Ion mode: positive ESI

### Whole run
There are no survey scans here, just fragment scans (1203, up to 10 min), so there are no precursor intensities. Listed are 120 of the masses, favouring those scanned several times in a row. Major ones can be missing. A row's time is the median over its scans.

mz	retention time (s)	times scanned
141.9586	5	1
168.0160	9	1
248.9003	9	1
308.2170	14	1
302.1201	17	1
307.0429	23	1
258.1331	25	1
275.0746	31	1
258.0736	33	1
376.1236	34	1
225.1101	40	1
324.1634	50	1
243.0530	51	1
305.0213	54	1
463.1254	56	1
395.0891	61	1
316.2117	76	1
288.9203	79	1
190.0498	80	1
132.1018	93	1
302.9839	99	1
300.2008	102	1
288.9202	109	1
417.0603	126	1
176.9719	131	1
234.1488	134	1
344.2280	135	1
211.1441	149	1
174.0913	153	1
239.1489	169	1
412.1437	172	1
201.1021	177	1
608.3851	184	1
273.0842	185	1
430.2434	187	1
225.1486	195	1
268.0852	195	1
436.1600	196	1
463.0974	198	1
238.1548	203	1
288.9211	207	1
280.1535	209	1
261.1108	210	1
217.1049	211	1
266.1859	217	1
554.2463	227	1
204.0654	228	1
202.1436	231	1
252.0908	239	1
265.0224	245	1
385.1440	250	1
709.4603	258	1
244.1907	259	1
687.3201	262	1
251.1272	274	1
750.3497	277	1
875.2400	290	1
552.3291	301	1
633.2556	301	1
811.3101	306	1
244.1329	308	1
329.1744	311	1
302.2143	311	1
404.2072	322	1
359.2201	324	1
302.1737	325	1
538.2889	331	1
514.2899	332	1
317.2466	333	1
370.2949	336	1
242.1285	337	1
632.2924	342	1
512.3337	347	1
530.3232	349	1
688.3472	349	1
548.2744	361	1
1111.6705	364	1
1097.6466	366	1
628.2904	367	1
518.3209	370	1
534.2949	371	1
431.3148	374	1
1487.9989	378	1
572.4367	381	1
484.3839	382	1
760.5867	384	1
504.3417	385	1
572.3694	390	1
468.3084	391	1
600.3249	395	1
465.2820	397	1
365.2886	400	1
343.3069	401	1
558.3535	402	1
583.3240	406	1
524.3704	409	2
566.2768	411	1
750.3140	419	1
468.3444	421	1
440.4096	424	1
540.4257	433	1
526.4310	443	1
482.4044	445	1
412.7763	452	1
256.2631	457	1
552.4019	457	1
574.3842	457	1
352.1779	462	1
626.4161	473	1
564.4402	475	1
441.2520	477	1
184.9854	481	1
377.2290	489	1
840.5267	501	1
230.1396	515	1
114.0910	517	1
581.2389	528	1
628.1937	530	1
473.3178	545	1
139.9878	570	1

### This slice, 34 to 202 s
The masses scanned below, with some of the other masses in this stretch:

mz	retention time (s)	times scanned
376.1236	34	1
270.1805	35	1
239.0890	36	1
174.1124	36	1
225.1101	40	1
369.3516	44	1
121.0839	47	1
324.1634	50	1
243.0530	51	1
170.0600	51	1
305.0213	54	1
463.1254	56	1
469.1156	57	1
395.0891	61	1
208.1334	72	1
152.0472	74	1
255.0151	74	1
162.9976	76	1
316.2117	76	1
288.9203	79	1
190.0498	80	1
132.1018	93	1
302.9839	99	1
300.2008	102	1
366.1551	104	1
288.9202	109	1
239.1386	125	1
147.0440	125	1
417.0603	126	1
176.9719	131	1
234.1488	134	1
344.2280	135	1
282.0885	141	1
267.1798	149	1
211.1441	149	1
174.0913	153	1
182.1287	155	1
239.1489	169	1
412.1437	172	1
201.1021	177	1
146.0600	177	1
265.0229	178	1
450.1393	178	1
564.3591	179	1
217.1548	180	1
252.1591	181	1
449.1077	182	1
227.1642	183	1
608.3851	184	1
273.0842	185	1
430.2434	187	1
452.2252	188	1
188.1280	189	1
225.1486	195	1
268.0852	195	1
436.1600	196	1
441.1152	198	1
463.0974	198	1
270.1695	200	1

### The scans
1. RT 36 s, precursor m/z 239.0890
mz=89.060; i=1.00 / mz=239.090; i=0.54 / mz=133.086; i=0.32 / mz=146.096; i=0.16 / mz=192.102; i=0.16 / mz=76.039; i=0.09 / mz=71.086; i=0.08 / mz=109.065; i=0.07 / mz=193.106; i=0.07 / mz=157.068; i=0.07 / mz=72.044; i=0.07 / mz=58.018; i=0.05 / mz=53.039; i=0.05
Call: Tentative composition C10H16NaO5+. This ion alone may not settle the call. Estimated probability 0.80.
Peak formulas, by exact mass:
- 53.039: C4H5+ (loss of C6H11NaO5)
- 71.086: C5H11+ (loss of C5H5NaO5)
- 89.060: C4H9O2+ (loss of C6H7NaO3)
- 109.065: C7H9O+ (loss of C3H7NaO4)
- 133.086: C6H13O3+ (loss of C4H3NaO2)
- 239.090: C10H16NaO5+ precursor

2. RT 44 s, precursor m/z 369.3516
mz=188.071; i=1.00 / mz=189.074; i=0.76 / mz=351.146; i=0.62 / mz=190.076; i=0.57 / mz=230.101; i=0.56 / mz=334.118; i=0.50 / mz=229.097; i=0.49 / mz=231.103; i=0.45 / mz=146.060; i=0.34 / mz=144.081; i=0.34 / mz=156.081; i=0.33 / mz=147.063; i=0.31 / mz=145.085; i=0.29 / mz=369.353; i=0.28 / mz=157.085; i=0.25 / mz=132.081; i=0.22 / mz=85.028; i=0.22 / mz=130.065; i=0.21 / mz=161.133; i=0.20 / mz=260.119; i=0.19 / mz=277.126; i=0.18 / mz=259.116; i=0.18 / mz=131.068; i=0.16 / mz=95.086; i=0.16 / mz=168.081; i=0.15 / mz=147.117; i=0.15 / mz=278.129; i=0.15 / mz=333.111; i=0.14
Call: The ion is C27H45+. A better scan would help confirm this. Much of the strong signal is not assigned to this ion.

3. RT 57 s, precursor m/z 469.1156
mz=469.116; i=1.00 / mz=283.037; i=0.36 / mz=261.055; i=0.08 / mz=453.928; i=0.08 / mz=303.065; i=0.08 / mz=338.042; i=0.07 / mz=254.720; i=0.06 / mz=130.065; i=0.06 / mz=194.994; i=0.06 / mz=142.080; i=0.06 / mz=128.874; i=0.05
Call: Tentative composition C20H22N4NaO6S+. Estimated probability 0.52.
Peak formulas, by exact mass:
- 130.065: C9H8N+
- 469.116: C20H22N4NaO6S+ precursor

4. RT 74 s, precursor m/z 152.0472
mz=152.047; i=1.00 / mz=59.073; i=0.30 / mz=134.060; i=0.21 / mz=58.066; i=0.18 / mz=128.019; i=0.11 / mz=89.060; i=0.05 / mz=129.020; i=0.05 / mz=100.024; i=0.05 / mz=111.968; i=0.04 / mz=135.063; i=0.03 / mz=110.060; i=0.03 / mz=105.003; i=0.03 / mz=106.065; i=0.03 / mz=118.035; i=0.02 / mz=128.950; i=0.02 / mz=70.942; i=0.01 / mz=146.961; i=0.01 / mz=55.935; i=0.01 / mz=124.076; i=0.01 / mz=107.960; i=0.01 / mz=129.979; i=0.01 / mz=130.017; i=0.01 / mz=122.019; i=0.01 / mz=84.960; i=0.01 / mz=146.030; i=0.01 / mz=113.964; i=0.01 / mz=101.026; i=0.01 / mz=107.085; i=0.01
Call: Fragments with one fitting formula: 89.060 C4H9O2+, 58.066 C3H8N+. Often a marker: 89.060 (polyethylene glycol unit); isomers are possible. No confident formula. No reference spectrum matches.

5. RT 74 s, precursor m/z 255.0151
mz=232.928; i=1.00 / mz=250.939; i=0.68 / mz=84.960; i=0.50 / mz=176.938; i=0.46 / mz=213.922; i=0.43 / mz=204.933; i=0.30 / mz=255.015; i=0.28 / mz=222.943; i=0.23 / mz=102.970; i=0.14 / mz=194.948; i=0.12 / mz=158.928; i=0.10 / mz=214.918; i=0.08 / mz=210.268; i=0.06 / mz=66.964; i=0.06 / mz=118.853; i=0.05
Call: Reads as inorganic or metal-containing ion. Estimated probability 0.80.

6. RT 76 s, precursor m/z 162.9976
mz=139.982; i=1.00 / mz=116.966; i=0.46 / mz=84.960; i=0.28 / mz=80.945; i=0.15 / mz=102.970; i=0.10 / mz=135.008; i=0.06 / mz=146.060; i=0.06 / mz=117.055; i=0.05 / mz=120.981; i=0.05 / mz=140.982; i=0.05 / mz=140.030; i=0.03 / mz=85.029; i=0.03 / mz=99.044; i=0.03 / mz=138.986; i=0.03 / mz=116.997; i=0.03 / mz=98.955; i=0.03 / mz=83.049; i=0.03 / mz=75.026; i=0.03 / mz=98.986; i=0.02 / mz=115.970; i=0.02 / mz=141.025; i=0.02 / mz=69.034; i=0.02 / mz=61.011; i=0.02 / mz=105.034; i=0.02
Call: Reads as inorganic or metal-containing ion. A better scan would help confirm this. Estimated probability 0.78.

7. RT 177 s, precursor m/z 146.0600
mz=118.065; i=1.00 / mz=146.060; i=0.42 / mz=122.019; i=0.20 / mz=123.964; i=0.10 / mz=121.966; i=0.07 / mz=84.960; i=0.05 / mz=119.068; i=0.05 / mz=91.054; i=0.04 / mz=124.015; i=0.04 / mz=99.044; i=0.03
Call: The ion is C9H8NO+. Estimated probability 1.00. Class: Indoles and derivatives.
Peak formulas, by exact mass:
- 91.054: C7H7+ (loss of C2HNO)
- 118.065: C8H8N+ (loss of CO)
- 146.060: C9H8NO+ precursor

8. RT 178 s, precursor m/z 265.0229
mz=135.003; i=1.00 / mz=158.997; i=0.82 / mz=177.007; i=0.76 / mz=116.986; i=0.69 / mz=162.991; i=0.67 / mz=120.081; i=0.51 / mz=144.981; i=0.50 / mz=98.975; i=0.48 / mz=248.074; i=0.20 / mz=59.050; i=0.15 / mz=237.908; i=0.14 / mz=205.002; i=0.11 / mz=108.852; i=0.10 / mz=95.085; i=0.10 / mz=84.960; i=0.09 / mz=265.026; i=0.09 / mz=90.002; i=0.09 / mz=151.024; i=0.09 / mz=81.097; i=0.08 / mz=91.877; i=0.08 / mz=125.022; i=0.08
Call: Losses from the precursor: C2H4O2 to 205.002. Fragments with one fitting formula: 59.050 C3H7O+. No confident formula. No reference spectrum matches.

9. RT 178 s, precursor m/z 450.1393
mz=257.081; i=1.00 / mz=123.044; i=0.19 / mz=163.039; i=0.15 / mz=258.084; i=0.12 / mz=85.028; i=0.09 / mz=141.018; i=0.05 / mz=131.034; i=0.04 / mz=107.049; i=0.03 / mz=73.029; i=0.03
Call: Ion C21H24NO10+, likely [M+NH4]+ of C21H20O10; structure open. Estimated probability 1.00.
Peak formulas, by exact mass:
- 85.028: C4H5O2+
- 123.044: C7H7O2+
- 141.018: C6H5O4+
- 163.039: C9H7O3+
- 257.081: C15H13O4+ (loss of C6H11NO6)
Candidates for C21H20O10 [M+NH4]+, with the chance of each:
- O=C1c2ccc(O)cc2OCC1c1ccc(OC2OC(C(=O)O)C(O)C(O)C2O)cc1 (in silico), p=0.18
- Dihydrodaidzein 7-O-glucuronide, O=C1c2ccc(OC3OC(C(=O)O)C(O)C(O)C3O)cc2OCC1c1ccc(O)cc1, p=0.11
- not listed, p=0.71

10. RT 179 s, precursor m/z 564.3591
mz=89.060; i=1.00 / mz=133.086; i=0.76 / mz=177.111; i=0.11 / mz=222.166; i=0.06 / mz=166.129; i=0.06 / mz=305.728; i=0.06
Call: Best structure, with high confidence: dodecaethylene glycol, OCCOCCOCCOCCOCCOCCOCCOCCOCCOCCOCCOCCO (C24H50O13, [M+NH4]+). Estimated probability 0.95. Class: Organooxygen compounds.
Peak formulas, by exact mass:
- 89.060: C4H9O2+ (*CCOCCO)
- 133.086: C6H13O3+ (*CCOCCOCCO)
- 177.111: C8H17O4+ (*CCOCCOCCOCCO)
Candidates for C24H50O13 [M+NH4]+, with the chance of each:
- dodecaethylene glycol, OCCOCCOCCOCCOCCOCCOCCOCCOCCOCCOCCOCCO, p=0.95
- not listed, p=0.05

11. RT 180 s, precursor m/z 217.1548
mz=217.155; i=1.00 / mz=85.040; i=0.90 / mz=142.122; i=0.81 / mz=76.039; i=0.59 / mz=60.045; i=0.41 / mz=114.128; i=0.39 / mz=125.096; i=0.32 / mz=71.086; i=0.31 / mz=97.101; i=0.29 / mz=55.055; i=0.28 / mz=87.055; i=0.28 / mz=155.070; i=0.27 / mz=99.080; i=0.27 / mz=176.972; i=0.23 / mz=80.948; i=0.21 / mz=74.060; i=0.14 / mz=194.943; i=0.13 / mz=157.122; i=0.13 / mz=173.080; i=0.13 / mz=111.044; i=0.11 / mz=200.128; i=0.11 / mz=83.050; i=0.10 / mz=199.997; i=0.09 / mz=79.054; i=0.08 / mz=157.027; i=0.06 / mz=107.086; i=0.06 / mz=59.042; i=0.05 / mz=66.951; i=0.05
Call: The ion is C10H21N2O3+. Estimated probability 0.97. Class: Carboxylic acids and derivatives.
Peak formulas, by exact mass:
- 55.055: C4H7+ (loss of C6H14N2O3)
- 60.045: C2H6NO+ (loss of C8H15NO2)
- 71.086: C5H11+ (loss of C5H10N2O3)
- 74.060: C3H8NO+ (loss of C7H13NO2)
- 76.039: C2H6NO2+ (loss of C8H15NO)
- 79.054: C6H7+
- 83.050: C5H7O+ (loss of C5H14N2O2)
- 85.040: C3H5N2O+ (loss of C7H16O2)
- 87.055: C3H7N2O+ (loss of C7H14O2)
- 97.101: C7H13+ (loss of C3H8N2O3)
- 99.080: C6H11O+ (loss of C4H10N2O2)
- 107.086: C8H11+
- 111.044: C6H7O2+
- 114.128: C7H16N+ (loss of C3H5NO3)
- 125.096: C8H13O+ (loss of C2H8N2O2)
- 142.122: C8H16NO+ (loss of C2H5NO2)
- 157.122: C9H17O2+ (loss of CH4N2O)
- 200.128: C10H18NO3+ (loss of NH3)
- 217.155: C10H21N2O3+ precursor

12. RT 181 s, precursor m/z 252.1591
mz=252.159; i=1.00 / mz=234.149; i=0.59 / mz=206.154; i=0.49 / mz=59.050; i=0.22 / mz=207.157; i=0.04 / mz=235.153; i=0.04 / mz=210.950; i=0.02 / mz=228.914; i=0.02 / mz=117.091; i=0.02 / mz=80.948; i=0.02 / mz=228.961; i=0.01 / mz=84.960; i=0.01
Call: Ion C14H22NO3+, likely [M+H]+ of C14H21NO3; structure open. Estimated probability 0.91.
Peak formulas, by exact mass:
- 59.050: C3H7O+ (loss of C11H15NO2)
- 206.154: C13H20NO+ (loss of CH2O2)
- 234.149: C14H20NO2+ (loss of H2O)
- 252.159: C14H22NO3+ precursor
Candidates for C14H21NO3 [M+H]+, with the chance of each:
- CC(C)CC(NCCc1ccc(O)cc1)C(=O)O, p=0.10
- 8-(5-hydroxy-6-methyl-2-pyridinyl)octanoic acid, Cc1nc(CCCCCCCC(=O)O)ccc1O, p=0.06
- 2-[(2-hydroxy-2-phenylethyl)amino]-4-methylpentanoic acid, CC(C)CC(NCC(O)c1ccccc1)C(=O)O, p=0.05
- not listed, p=0.79

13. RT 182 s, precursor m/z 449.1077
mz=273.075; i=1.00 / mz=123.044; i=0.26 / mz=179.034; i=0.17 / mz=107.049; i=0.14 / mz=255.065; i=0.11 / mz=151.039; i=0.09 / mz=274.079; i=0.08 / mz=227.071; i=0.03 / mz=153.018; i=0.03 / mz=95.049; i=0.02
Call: The ion is C21H21O11+. Estimated probability 0.99.
Peak formulas, by exact mass:
- 107.049: C7H7O+
- 123.044: C7H7O2+
- 151.039: C8H7O3+
- 179.034: C9H7O4+
- 255.065: C15H11O4+ (loss of C6H10O7)
- 273.075: C15H13O5+ (loss of C6H8O6)

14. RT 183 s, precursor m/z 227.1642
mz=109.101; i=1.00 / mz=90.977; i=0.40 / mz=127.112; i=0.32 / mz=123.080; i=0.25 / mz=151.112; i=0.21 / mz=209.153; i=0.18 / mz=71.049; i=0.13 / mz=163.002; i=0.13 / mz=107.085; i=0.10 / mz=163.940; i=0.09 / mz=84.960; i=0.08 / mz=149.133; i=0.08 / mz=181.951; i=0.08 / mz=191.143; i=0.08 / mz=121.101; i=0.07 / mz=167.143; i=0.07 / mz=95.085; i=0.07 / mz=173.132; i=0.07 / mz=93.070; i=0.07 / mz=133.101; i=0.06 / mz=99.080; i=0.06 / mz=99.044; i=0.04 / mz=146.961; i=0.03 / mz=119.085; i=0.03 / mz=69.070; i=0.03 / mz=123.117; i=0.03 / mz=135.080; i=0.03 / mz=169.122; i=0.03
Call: Ion C13H23O3+, likely [M+H]+ of C13H22O3; structure open. Estimated probability 0.94.
Peak formulas, by exact mass:
- 71.049: C4H7O+ (loss of C9H16O2)
- 93.070: C7H9+ (loss of C6H14O3)
- 95.085: C7H11+ (loss of C6H12O3)
- 99.080: C6H11O+ (loss of C7H12O2)
- 107.085: C8H11+ (loss of C5H12O3)
- 109.101: C8H13+ (loss of C5H10O3)
- 121.101: C9H13+ (loss of C4H10O3)
- 123.080: C8H11O+ (loss of C5H12O2)
- 127.112: C8H15O+ (loss of C5H8O2)
- 133.101: C10H13+
- 149.133: C11H17+ (loss of C2H6O3)
- 151.112: C10H15O+ (loss of C3H8O2)
- 167.143: C11H19O+ (loss of C2H4O2)
- 173.132: C13H17+ (loss of 3 H2O)
- 191.143: C13H19O+ (loss of 2 H2O)
- 209.153: C13H21O2+ (loss of H2O)
Candidates for C13H22O3 [M+H]+, with the chance of each:
- 6,6-dimethyl-2,5,10-undecanetrione, CC(=O)CCCC(C)(C)C(=O)CCC(C)=O, p=0.19
- not listed, p=0.81

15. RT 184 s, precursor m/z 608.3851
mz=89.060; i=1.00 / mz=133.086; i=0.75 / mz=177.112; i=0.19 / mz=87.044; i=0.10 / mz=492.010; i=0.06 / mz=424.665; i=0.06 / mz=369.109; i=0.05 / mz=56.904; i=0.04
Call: Best structure, with high confidence: HO-PEG13-OH, OCCOCCOCCOCCOCCOCCOCCOCCOCCOCCOCCOCCOCCO (C26H54O14, [M+NH4]+). Estimated probability 0.96. Class: Organooxygen compounds.
Peak formulas, by exact mass:
- 87.044: C4H7O2+
- 89.060: C4H9O2+ (*CCOCCO)
- 133.086: C6H13O3+ (*CCOCCOCCO)
- 177.112: C8H17O4+ (*CCOCCOCCOCCO)
Candidates for C26H54O14 [M+NH4]+, with the chance of each:
- HO-PEG13-OH, OCCOCCOCCOCCOCCOCCOCCOCCOCCOCCOCCOCCOCCO, p=0.96
- not listed, p=0.04

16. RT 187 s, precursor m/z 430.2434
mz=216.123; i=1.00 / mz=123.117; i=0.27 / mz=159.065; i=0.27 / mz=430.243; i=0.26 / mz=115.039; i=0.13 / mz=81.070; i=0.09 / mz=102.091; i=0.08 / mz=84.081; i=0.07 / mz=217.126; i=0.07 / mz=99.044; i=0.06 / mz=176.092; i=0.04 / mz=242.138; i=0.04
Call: The ion is C21H36NO8+. Estimated probability 0.99. Class: Carboxylic acids and derivatives.
Peak formulas, by exact mass:
- 81.070: C6H9+
- 84.081: C5H10N+
- 99.044: C5H7O2+
- 102.091: C5H12NO+
- 115.039: C5H7O3+
- 123.117: C9H15+
- 159.065: C7H11O4+
- 176.092: C7H14NO4+
- 216.123: C10H18NO4+
- 242.138: C12H20NO4+ (loss of C9H16O4)
- 430.243: C21H36NO8+ precursor

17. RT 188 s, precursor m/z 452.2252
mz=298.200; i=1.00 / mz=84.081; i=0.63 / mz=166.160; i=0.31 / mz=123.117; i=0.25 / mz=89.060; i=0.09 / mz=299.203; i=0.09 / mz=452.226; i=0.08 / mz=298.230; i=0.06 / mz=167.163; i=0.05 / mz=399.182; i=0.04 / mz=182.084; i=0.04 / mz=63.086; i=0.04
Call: Tentatively COC(=O)CCC(=O)OCCN1C(C)(C)CC(OC(=O)CCC(=O)OC)CC1(C)C (C21H35NO8, [M+Na]+). Estimated probability 0.52.
Peak formulas, by exact mass:
- 84.081: C5H10N+
- 89.060: C4H9O2+
- 123.117: C9H15+
- 166.160: C11H20N+
- 298.200: C14H29NNaO4+ (loss of C7H6O4)
- 452.226: C21H35NNaO8+ precursor
Candidates for C21H35NO8 [M+Na]+, with the chance of each:
- COC(=O)CCC(=O)OCCN1C(C)(C)CC(OC(=O)CCC(=O)OC)CC1(C)C, p=0.52
- not listed, p=0.48

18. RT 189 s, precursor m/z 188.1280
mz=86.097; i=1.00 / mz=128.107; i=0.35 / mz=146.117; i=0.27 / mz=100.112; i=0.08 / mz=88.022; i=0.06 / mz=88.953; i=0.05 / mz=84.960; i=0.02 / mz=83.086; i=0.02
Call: Ion C9H18NO3+, likely [M+H]+ of C9H17NO3; structure open. Estimated probability 0.94. Class: Carboxylic acids and derivatives.
Peak formulas, by exact mass:
- 86.097: C5H12N+ (loss of C4H6O3)
- 100.112: C6H14N+ (loss of C3H4O3)
- 128.107: C7H14NO+ (loss of C2H4O2)
- 146.117: C7H16NO2+ (loss of C2H2O)

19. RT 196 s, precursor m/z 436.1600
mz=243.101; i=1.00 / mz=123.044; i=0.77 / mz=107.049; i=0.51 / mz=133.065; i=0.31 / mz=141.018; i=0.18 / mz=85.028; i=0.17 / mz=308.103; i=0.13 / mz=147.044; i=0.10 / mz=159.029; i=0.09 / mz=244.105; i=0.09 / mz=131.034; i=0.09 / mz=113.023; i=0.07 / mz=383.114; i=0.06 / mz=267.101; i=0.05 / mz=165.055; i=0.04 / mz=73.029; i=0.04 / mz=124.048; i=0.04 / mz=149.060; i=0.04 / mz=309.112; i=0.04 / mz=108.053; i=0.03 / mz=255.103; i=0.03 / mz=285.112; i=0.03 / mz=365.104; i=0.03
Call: Ion C21H26NO9+, likely [M+NH4]+ of C21H22O9; structure open. Estimated probability 1.00. Class: Isoflavonoids.
Peak formulas, by exact mass:
- 85.028: C4H5O2+
- 107.049: C7H7O+
- 113.023: C5H5O3+
- 123.044: C7H7O2+
- 131.034: C5H7O4+
- 133.065: C9H9O+
- 141.018: C6H5O4+
- 147.044: C9H7O2+
- 159.029: C6H7O5+
- 165.055: C9H9O3+
- 243.101: C15H15O3+ (loss of C6H11NO6)
Candidates for C21H22O9 [M+NH4]+, with the chance of each:
- Equol 7-O-glucuronide, O=C(O)C1OC(Oc2ccc3c(c2)OCC(c2ccc(O)cc2)C3)C(O)C(O)C1O, p=0.27
- Equol 4'-O-glucuronide, O=C(O)C1OC(Oc2ccc(C3COc4cc(O)ccc4C3)cc2)C(O)C(O)C1O, p=0.09
- not listed, p=0.64

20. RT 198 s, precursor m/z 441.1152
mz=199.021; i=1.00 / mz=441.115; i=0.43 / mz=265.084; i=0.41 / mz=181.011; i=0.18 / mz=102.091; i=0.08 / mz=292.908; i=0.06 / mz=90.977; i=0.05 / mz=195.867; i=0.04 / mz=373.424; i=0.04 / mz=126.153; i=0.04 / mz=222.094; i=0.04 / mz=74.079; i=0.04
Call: Comes out with scan 19, and the two masses fit one molecule, C21H22O9, as [M+NH4]+ there and [M+Na]+ here. The ion is then C21H22NaO9+.
Peak formulas, by exact mass:
- 181.011: C6H6NaO5+
- 199.021: C6H8NaO6+
- 265.084: C15H14NaO3+ (loss of C6H8O6)
- 441.115: C21H22NaO9+ precursor
Candidates for C21H22O9 [M+Na]+, with the chance of each:
- Equol 4'-O-glucuronide, O=C(O)C1OC(Oc2ccc(C3COc4cc(O)ccc4C3)cc2)C(O)C(O)C1O, p=0.12
- Equol 7-O-glucuronide, O=C(O)C1OC(Oc2ccc3c(c2)OCC(c2ccc(O)cc2)C3)C(O)C(O)C1O, p=0.10
- not listed, p=0.78

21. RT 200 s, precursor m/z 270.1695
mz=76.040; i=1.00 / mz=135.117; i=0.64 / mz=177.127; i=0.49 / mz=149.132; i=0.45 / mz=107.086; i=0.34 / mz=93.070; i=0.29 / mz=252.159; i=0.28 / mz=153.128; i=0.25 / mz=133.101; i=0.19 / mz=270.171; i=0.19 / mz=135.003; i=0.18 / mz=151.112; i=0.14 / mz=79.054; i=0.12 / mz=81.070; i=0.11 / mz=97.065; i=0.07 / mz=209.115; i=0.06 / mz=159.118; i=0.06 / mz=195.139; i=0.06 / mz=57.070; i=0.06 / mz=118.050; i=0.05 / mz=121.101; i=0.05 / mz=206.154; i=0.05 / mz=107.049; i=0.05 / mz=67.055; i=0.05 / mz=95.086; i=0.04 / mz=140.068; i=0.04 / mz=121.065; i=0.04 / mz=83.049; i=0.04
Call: Ion C14H24NO4+, likely [M+H]+ of C14H23NO4; structure open. Estimated probability 0.71.
Peak formulas, by exact mass:
- 57.070: C4H9+
- 67.055: C5H7+
- 76.040: C2H6NO2+ (loss of C12H18O2)
- 79.054: C6H7+ (loss of C8H17NO4)
- 81.070: C6H9+ (loss of C8H15NO4)
- 83.049: C5H7O+ (loss of C9H17NO3)
- 93.070: C7H9+ (loss of C7H15NO4)
- 95.086: C7H11+ (loss of C7H13NO4)
- 97.065: C6H9O+ (loss of C8H15NO3)
- 107.049: C7H7O+ (loss of C7H17NO3)
- 107.086: C8H11+ (loss of C6H13NO4)
- 118.050: C4H8NO3+ (loss of C10H16O)
- 121.065: C8H9O+ (loss of C6H15NO3)
- 121.101: C9H13+ (loss of C5H11NO4)
- 133.101: C10H13+ (loss of C4H11NO4)
- 135.117: C10H15+ (loss of C4H9NO4)
- 149.132: C11H17+ (loss of C3H7NO4)
- 151.112: C10H15O+ (loss of C4H9NO3)
- 153.128: C10H17O+ (loss of C4H7NO3)
- 159.118: C12H15+
- 177.127: C12H17O+ (loss of C2H7NO3)
- 195.139: C12H19O2+ (loss of C2H5NO2)
- 206.154: C13H20NO+ (loss of CH2O2 + H2O)
- 252.159: C14H22NO3+ (loss of H2O)
- 270.171: C14H24NO4+ precursor
Candidates for C14H23NO4 [M+H]+, with the chance of each:
- CCCCCC1C(=O)CCC1CC(=O)NCC(=O)O (in silico), p=0.12
- not listed, p=0.88

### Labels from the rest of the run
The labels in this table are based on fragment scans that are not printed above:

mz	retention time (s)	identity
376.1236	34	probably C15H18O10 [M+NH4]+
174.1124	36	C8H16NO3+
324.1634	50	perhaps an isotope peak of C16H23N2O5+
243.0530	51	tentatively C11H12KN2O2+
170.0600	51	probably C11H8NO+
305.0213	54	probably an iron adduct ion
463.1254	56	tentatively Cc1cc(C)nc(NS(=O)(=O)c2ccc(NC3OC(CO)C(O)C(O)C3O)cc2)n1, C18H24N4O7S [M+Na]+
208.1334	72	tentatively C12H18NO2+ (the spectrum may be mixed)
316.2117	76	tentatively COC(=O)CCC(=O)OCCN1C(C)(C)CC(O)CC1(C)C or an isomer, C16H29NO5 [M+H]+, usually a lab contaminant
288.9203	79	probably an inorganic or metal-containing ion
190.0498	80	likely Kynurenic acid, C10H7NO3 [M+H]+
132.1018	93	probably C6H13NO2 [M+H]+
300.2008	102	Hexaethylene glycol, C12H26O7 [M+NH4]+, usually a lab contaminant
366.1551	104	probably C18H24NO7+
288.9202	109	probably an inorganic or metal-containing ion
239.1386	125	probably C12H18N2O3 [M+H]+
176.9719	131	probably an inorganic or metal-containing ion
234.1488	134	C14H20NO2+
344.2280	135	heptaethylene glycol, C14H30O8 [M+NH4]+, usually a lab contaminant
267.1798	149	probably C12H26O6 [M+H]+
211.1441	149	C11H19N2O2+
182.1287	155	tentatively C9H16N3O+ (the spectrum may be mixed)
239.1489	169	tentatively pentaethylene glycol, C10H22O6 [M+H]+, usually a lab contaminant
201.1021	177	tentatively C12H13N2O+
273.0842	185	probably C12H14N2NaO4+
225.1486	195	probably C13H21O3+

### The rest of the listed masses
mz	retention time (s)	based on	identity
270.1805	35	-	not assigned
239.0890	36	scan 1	tentatively C10H16NaO5+
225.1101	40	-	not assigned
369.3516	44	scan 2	probably C27H45+ (the spectrum may be mixed)
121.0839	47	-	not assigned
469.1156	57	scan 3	tentatively C20H22N4NaO6S+
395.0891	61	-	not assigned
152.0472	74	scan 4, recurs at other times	not assigned (perhaps background, or a peak's tail)
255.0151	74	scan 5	probably an inorganic or metal-containing ion
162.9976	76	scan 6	probably an inorganic or metal-containing ion
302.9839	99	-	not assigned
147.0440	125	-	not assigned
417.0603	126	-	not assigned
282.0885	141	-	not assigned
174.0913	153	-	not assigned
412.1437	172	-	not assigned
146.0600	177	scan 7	C9H8NO+
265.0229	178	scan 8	not assigned
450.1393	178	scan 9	probably C21H20O10 [M+NH4]+
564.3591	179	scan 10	dodecaethylene glycol, C24H50O13 [M+NH4]+, usually a lab contaminant
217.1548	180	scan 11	C10H21N2O3+
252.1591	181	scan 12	probably C14H21NO3 [M+H]+
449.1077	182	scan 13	C21H21O11+
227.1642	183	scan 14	probably C13H22O3 [M+H]+
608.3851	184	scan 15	HO-PEG13-OH, C26H54O14 [M+NH4]+, usually a lab contaminant
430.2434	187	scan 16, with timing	probably [M+H]+ of the molecule that gives 452.2252 (C21H35NO8), usually a lab contaminant
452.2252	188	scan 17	tentatively COC(=O)CCC(=O)OCCN1C(C)(C)CC(OC(=O)CCC(=O)OC)CC1(C)C, C21H35NO8 [M+Na]+, usually a lab contaminant
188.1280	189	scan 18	probably C9H17NO3 [M+H]+
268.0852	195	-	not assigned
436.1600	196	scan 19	probably C21H22O9 [M+NH4]+
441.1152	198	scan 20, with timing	probably [M+Na]+ of the molecule that gives 436.1600 (C21H22O9)
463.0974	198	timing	probably [M+2Na-H]+ of the molecule that gives 436.1600 (C21H22O9)
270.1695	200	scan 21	probably C14H23NO4 [M+H]+

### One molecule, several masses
- At 188 s, 2 masses probably come from one molecule, tentatively COC(=O)CCC(=O)OCCN1C(C)(C)CC(OC(=O)CCC(=O)OC)CC1(C)C (C21H35NO8), usually a lab contaminant: 452.2252 [M+Na]+ and 430.2434 [M+H]+.
- At 196 s, 3 masses probably come from one molecule, C21H22O9: 436.1600 [M+NH4]+, 441.1152 [M+Na]+ and 463.0974 [M+2Na-H]+.